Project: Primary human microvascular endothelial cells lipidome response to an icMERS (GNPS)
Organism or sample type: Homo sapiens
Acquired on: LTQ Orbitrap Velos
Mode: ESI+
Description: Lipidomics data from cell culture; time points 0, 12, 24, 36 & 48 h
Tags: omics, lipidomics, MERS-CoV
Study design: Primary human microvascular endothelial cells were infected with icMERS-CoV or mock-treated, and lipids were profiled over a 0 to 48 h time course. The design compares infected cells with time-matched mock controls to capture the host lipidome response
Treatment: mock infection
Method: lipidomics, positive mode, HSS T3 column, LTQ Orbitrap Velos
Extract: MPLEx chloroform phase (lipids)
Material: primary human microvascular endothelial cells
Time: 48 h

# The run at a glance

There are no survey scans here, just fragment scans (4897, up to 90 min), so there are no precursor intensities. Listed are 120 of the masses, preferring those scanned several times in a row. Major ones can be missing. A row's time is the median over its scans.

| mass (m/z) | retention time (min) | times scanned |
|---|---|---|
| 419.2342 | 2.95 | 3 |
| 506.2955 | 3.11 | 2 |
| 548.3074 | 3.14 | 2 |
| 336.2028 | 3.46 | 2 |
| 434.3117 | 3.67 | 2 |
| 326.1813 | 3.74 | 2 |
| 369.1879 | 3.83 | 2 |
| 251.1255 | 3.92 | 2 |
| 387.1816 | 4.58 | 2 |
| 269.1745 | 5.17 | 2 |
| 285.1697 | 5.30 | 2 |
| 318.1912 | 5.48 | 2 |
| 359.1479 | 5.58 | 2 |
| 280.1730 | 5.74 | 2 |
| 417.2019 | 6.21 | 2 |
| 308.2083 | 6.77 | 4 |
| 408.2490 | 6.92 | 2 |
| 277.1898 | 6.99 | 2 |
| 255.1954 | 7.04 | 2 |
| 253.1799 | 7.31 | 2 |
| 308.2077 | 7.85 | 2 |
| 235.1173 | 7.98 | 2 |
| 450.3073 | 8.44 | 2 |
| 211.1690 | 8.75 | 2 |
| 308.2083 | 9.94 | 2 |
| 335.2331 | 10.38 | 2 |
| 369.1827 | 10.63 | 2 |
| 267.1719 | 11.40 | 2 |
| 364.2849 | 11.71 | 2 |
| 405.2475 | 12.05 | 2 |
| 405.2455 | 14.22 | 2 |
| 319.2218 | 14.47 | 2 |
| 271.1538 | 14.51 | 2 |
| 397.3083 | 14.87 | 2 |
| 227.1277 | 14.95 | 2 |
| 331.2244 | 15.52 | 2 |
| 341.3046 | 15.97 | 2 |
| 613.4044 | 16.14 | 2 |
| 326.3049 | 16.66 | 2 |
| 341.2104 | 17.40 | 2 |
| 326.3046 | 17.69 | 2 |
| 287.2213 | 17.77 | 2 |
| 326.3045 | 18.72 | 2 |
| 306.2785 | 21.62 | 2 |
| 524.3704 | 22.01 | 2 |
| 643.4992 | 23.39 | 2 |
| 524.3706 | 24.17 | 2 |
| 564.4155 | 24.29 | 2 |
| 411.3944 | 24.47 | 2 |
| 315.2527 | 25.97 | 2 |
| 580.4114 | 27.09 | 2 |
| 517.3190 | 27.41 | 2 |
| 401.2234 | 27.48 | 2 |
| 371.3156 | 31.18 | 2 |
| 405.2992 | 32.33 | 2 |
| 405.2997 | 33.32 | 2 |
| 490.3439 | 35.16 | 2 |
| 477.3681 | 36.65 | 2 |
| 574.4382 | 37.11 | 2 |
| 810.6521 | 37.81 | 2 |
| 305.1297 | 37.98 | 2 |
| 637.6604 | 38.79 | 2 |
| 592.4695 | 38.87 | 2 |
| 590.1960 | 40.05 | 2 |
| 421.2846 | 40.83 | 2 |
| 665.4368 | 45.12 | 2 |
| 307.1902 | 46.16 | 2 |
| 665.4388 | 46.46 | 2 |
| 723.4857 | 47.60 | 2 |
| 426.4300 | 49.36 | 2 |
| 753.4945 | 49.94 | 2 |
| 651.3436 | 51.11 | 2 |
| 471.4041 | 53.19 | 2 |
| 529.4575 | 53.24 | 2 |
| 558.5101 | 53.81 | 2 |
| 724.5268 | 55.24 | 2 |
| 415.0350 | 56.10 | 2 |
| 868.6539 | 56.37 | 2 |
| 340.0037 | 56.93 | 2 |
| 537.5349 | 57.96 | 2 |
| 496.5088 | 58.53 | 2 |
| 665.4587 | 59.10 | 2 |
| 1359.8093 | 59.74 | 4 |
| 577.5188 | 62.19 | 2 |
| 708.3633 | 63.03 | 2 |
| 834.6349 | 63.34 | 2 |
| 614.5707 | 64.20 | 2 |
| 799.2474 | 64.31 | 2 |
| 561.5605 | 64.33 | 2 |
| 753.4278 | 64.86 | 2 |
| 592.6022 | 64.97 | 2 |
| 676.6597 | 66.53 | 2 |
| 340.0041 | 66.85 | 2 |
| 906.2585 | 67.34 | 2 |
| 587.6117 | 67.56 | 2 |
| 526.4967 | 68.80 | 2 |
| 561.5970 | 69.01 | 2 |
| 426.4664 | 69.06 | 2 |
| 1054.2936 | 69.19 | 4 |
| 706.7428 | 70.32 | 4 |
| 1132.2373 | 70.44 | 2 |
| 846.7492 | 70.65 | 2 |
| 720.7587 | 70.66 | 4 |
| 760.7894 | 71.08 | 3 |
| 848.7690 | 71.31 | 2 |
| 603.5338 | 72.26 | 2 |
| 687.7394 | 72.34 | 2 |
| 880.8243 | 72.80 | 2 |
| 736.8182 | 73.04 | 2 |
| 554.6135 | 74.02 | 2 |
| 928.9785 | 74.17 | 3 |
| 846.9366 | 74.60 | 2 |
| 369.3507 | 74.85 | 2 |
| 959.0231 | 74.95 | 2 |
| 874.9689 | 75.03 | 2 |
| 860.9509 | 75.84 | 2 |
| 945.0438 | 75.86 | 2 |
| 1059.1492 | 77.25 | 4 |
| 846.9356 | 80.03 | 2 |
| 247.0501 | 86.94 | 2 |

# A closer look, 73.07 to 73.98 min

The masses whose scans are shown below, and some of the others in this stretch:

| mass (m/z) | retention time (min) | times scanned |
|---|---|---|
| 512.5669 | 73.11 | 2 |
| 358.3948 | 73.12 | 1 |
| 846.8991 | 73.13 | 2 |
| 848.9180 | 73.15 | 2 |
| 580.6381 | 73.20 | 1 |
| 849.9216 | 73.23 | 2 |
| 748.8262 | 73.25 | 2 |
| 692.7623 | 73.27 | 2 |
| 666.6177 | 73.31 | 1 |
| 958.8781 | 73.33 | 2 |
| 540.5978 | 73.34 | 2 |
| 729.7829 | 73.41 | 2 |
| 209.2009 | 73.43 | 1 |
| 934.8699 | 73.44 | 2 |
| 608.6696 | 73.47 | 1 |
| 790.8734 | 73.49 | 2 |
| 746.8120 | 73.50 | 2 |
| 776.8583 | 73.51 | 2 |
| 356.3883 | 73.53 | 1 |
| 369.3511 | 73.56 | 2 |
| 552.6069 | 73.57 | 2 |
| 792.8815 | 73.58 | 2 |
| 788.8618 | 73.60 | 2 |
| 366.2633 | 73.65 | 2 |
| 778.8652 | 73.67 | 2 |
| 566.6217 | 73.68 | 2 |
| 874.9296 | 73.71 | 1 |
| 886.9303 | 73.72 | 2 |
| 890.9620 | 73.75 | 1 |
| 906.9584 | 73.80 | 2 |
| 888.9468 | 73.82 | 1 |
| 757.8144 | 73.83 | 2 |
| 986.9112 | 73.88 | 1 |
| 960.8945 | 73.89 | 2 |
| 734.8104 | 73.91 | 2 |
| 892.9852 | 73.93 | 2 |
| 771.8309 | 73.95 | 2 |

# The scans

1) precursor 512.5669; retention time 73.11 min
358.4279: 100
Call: Ion formula probably C34H72NO+. The selected precursor is its M+2 isotope peak.

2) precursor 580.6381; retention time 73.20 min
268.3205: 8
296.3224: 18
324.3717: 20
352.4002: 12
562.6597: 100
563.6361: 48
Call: Reads as inorganic or metal-containing ion. (p = 0.80)

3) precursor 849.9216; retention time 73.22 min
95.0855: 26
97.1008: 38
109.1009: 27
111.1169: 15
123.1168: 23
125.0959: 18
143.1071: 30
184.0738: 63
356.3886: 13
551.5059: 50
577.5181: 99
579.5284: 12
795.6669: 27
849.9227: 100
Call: By mass alone: 143.1071 C8H15O2+, 123.1168 C9H15+, 111.1169 C8H15+, 109.1009 C8H13+, 97.1008 C7H13+, 95.0855 C7H11+. Formula: undetermined. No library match.

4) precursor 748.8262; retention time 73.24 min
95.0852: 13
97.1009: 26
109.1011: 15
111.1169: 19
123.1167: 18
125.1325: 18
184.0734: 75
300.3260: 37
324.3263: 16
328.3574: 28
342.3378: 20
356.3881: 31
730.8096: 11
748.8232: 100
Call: By mass alone: 125.1325 C9H17+, 123.1167 C9H15+, 111.1169 C8H15+, 109.1011 C8H13+, 97.1009 C7H13+, 95.0852 C7H11+. Formula: undetermined. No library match.

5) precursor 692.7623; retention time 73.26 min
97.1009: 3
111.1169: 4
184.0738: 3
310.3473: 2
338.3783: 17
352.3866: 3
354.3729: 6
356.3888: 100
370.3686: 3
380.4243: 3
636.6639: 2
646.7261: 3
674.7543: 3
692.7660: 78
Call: Reads as inorganic or metal-containing ion. A better scan would help confirm this. (p = 0.67)

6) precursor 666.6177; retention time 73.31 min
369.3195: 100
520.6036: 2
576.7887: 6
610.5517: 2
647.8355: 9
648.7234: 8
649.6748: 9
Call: The ion is C45H80NO2+. A better scan would help confirm this.

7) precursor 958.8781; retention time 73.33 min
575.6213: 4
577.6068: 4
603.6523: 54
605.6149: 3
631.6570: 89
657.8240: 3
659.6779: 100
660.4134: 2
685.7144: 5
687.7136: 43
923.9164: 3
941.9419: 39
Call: Ion formula probably C61H116NO6+.

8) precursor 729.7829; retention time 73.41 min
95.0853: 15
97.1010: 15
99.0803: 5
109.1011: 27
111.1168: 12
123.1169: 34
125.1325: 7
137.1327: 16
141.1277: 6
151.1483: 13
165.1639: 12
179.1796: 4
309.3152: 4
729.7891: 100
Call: Tentative formulas, best first: C51H101O+ 0.83. Top candidate: [M+H]+ of C51H100O. If C51H101O+: peaks explained: 309.3152 C21H41O+, 179.1796 C13H23+, 165.1639 C12H21+, 151.1483 C11H19+, 141.1277 C9H17O+, 137.1327 C10H17+, 125.1325 C9H17+, 123.1169 C9H15+, 111.1168 C8H15+, 109.1011 C8H13+, 99.0803 C6H11O+, 97.1010 C7H13+, 95.0853 C7H11+. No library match.

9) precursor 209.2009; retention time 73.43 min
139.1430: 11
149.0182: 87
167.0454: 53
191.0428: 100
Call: The ion is C13H25N2+. A better scan would help confirm this. Some main peaks are unassigned, so the spectrum may be mixed.

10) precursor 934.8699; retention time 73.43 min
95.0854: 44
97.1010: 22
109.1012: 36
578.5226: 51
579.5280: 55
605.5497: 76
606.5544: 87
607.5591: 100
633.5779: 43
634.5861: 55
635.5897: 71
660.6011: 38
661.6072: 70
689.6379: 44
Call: By mass alone: 109.1012 C8H13+, 97.1010 C7H13+, 95.0854 C7H11+. Formula: undetermined. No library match.

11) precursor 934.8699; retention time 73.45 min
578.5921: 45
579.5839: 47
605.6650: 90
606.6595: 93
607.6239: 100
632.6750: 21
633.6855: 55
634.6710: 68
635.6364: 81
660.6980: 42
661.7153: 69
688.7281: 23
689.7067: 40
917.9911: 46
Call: Ion formula probably C59H114NO6+. The selected precursor is its M+2 isotope peak.

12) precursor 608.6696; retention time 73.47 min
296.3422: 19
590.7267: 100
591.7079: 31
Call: Ion formula probably C41H86NO+.

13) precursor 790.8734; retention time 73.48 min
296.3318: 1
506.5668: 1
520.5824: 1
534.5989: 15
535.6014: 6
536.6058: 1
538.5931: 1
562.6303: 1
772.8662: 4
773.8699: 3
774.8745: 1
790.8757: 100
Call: [M+H]+ of C54H111NO; a weak lead is N,N-dioctadecyloctadecan-1-amine oxide, CCCCCCCCCCCCCCCCCC[N+]([O-])(CCCCCCCCCCCCCCCCCC)CCCCCCCCCCCCCCCCCC or something close to it. (p = 0.60).
Assigned peaks: 790.8757 C54H112NO+ (precursor); 772.8662 C54H110N+ (loss of H2O); 562.6303 C39H80N+; 538.5931 C36H76NO+; 534.5989 C37H76N+; 520.5824 C36H74N+; 506.5668 C35H72N+; 296.3318 C20H42N+

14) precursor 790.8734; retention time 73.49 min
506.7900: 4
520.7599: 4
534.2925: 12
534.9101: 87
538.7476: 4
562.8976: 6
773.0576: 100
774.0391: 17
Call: Ion formula probably C54H112NO+. A better scan would help confirm this.

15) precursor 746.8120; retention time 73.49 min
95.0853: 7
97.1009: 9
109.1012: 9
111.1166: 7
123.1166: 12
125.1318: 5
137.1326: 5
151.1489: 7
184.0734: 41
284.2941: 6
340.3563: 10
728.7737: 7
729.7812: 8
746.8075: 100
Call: By mass alone: 151.1489 C11H19+, 137.1326 C10H17+, 125.1318 C9H17+, 123.1166 C9H15+, 111.1166 C8H15+, 109.1012 C8H13+, 97.1009 C7H13+, 95.0853 C7H11+. Formula: undetermined. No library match.

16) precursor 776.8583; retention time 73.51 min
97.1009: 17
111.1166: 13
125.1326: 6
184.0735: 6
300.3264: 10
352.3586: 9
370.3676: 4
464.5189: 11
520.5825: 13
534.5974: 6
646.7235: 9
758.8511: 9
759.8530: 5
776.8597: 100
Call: Mass differences fit H2O to 758.8511. By mass alone: 125.1326 C9H17+, 111.1166 C8H15+, 97.1009 C7H13+. Formula: undetermined. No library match.

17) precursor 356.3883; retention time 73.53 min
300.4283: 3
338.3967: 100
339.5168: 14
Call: The ion is C23H50NO+. A better scan would help confirm this. Some main peaks are unassigned, so the spectrum may be mixed.

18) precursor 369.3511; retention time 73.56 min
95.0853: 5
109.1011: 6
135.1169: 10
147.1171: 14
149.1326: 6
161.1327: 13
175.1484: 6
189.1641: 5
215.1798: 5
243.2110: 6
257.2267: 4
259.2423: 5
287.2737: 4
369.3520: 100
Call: The ion is C27H45+. (p = 1.00). Class: Steroids and steroid derivatives.
Assigned peaks: 369.3520 C27H45+ (precursor); 287.2737 C21H35+ (loss of C6H10); 259.2423 C19H31+; 257.2267 C19H29+; 243.2110 C18H27+; 215.1798 C16H23+; 189.1641 C14H21+; 175.1484 C13H19+; 161.1327 C12H17+; 149.1326 C11H17+; 147.1171 C11H15+; 135.1169 C10H15+; 109.1011 C8H13+; 95.0853 C7H11+

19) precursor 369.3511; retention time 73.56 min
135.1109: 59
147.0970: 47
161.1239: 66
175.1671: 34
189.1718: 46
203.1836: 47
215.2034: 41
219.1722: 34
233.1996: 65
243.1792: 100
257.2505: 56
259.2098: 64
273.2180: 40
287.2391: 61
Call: The ion is C27H45+. A better scan would help confirm this. Some main peaks are unassigned, so the spectrum may be mixed.

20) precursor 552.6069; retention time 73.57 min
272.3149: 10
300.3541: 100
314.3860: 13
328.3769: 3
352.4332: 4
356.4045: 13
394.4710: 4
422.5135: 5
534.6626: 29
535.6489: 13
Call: The ion is C37H78NO+. A better scan would help confirm this.

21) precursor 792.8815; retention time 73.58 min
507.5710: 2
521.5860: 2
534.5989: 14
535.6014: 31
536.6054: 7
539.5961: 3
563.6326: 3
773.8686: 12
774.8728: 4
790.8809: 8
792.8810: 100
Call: Ion formula probably C54H112NO+. The selected precursor is its M+2 isotope peak.

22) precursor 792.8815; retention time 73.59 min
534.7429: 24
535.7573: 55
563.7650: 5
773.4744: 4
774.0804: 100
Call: Ion formula probably C54H112NO+. The selected precursor is its M+2 isotope peak.

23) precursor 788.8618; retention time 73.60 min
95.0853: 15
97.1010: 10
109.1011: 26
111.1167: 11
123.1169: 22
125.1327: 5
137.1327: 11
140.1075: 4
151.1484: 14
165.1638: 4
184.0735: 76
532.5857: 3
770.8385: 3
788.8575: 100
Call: By mass alone: 165.1638 C12H21+, 151.1484 C11H19+, 140.1075 C8H14NO+, 137.1327 C10H17+, 125.1327 C9H17+, 123.1169 C9H15+, 111.1167 C8H15+, 109.1011 C8H13+, 97.1010 C7H13+, 95.0853 C7H11+. Formula: undetermined. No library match.

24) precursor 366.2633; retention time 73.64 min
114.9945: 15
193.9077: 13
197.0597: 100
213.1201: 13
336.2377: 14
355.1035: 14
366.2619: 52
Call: Ion formula probably C21H36NO4+. A better scan would help confirm this.

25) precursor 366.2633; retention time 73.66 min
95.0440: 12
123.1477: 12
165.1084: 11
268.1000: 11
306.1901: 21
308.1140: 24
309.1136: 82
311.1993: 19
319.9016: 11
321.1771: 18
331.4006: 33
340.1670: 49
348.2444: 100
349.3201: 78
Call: Ion formula probably C21H36NO4+. A better scan would help confirm this. Some main peaks are unassigned, so the spectrum may be mixed.

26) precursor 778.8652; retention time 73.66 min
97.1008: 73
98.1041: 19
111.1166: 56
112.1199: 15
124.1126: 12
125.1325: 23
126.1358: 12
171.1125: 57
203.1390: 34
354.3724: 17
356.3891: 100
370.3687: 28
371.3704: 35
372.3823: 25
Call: By mass alone: 125.1325 C9H17+, 124.1126 C8H14N+, 111.1166 C8H15+, 97.1008 C7H13+. Formula: undetermined. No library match.

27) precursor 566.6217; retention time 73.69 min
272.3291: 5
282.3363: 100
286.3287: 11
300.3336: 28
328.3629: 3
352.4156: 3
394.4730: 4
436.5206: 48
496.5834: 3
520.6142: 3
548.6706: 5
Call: The ion is C38H80NO+. A better scan would help confirm this.

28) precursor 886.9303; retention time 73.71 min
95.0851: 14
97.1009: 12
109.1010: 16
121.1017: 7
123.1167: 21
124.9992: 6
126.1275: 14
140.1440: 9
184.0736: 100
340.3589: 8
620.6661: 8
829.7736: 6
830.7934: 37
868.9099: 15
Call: By mass alone: 140.1440 C9H18N+, 126.1275 C8H16N+, 123.1167 C9H15+, 121.1017 C9H13+, 109.1010 C8H13+, 97.1009 C7H13+, 95.0851 C7H11+. Formula: undetermined. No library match.

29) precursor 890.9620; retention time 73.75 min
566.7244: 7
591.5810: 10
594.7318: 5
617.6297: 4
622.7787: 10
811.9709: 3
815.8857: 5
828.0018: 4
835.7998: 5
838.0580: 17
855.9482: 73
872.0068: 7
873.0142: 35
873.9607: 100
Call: Ion formula probably C60H124NO2+. A better scan would help confirm this. (p = 0.76)

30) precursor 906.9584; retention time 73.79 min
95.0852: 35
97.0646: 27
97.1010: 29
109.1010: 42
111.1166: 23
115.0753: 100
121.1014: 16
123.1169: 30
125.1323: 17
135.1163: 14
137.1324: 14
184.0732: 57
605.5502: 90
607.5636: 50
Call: By mass alone: 137.1324 C10H17+, 135.1163 C10H15+, 125.1323 C9H17+, 123.1169 C9H15+, 121.1014 C9H13+, 111.1166 C8H15+, 109.1010 C8H13+, 97.1010 C7H13+, 95.0852 C7H11+. Formula: undetermined. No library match.

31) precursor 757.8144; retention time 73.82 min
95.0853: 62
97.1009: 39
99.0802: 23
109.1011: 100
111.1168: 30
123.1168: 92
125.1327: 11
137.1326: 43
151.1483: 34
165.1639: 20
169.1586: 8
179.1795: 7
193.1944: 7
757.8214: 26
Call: Tentative formulas, best first: C53H105O+ 0.74. Top candidate: [M+H]+ of C53H104O. If C53H105O+: peaks explained: 193.1944 C14H25+, 179.1795 C13H23+, 169.1586 C11H21O+, 165.1639 C12H21+, 151.1483 C11H19+, 137.1326 C10H17+, 125.1327 C9H17+, 123.1168 C9H15+, 111.1168 C8H15+, 109.1011 C8H13+, 99.0802 C6H11O+, 97.1009 C7H13+, 95.0853 C7H11+. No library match.

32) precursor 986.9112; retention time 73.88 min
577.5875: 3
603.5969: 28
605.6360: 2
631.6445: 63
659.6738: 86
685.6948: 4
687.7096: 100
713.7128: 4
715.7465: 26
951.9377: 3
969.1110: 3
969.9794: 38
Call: Ion formula probably C63H120NO6+. A better scan would help confirm this.

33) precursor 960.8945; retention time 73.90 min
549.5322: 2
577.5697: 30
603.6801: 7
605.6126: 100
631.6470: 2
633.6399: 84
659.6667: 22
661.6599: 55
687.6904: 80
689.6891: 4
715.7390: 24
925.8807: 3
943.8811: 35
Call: Ion formula probably C61H118NO6+. (p = 0.84).
Assigned peaks: 659.6667 C45H87O2+; 603.6801 C43H87+

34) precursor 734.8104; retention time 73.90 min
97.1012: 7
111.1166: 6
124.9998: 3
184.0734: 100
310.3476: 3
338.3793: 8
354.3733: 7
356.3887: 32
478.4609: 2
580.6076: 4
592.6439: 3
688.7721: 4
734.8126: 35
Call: By mass alone: 111.1166 C8H15+, 97.1012 C7H13+. Formula: undetermined. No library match.

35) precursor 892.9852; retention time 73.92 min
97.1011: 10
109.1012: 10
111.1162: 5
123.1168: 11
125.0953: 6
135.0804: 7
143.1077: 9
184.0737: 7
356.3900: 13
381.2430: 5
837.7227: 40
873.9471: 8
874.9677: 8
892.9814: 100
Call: By mass alone: 123.1168 C9H15+, 111.1162 C8H15+, 109.1012 C8H13+, 97.1011 C7H13+. Formula: undetermined. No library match.

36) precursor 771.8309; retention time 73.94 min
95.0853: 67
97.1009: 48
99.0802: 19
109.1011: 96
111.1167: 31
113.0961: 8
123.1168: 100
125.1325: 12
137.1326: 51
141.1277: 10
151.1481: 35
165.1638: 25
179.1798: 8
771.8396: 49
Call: By mass alone: 165.1638 C12H21+, 151.1481 C11H19+, 141.1277 C9H17O+, 137.1326 C10H17+, 125.1325 C9H17+, 123.1168 C9H15+, 111.1167 C8H15+, 109.1011 C8H13+, 97.1009 C7H13+, 95.0853 C7H11+. Formula: undetermined. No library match.

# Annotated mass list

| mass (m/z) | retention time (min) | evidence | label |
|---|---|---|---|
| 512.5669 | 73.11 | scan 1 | perhaps an isotope peak of C34H72NO+ |
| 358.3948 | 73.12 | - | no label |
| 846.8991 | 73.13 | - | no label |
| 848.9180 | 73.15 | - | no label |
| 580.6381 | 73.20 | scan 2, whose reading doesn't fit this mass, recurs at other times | no label (perhaps background, or a peak's tail) |
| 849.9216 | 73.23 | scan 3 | no label |
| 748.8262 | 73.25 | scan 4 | no label |
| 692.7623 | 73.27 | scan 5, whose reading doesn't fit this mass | no label |
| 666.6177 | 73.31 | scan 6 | probably C45H80NO2+ |
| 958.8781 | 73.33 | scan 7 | tentatively C61H116NO6+ |
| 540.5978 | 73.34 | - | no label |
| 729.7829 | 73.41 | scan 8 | no label |
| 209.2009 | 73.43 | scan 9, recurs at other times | probably C13H25N2+ (the spectrum may be mixed) (perhaps background, or a peak's tail) |
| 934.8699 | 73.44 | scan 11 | perhaps an isotope peak of C59H114NO6+ |
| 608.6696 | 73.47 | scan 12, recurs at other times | tentatively C41H86NO+ (perhaps background, or a peak's tail) |
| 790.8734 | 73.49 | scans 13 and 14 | tentatively N,N-dioctadecyloctadecan-1-amine oxide or an isomer, C54H111NO [M+H]+, usually a lab contaminant |
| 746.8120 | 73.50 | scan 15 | no label |
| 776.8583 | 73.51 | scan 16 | no label |
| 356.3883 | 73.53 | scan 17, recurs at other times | probably C23H50NO+ (the spectrum may be mixed) (perhaps background, or a peak's tail) |
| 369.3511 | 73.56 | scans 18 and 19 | C27H45+ |
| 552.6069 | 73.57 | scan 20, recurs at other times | probably C37H78NO+ (perhaps background, or a peak's tail) |
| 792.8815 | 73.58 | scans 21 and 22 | perhaps an isotope peak of C54H112NO+ |
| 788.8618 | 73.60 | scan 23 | no label |
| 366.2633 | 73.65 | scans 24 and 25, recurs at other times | tentatively C21H36NO4+ (perhaps background, or a peak's tail) |
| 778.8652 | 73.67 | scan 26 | no label |
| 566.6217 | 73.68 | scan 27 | probably C38H80NO+ |
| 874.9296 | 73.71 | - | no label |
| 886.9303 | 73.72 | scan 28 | no label |
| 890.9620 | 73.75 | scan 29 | tentatively C60H124NO2+ |
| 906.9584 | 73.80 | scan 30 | no label |
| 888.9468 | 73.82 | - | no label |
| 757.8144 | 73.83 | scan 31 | no label |
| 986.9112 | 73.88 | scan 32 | tentatively C63H120NO6+ |
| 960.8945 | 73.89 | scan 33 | tentatively C61H118NO6+ |
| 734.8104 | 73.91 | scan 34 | no label |
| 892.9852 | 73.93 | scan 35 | no label |
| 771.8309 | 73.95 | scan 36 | no label |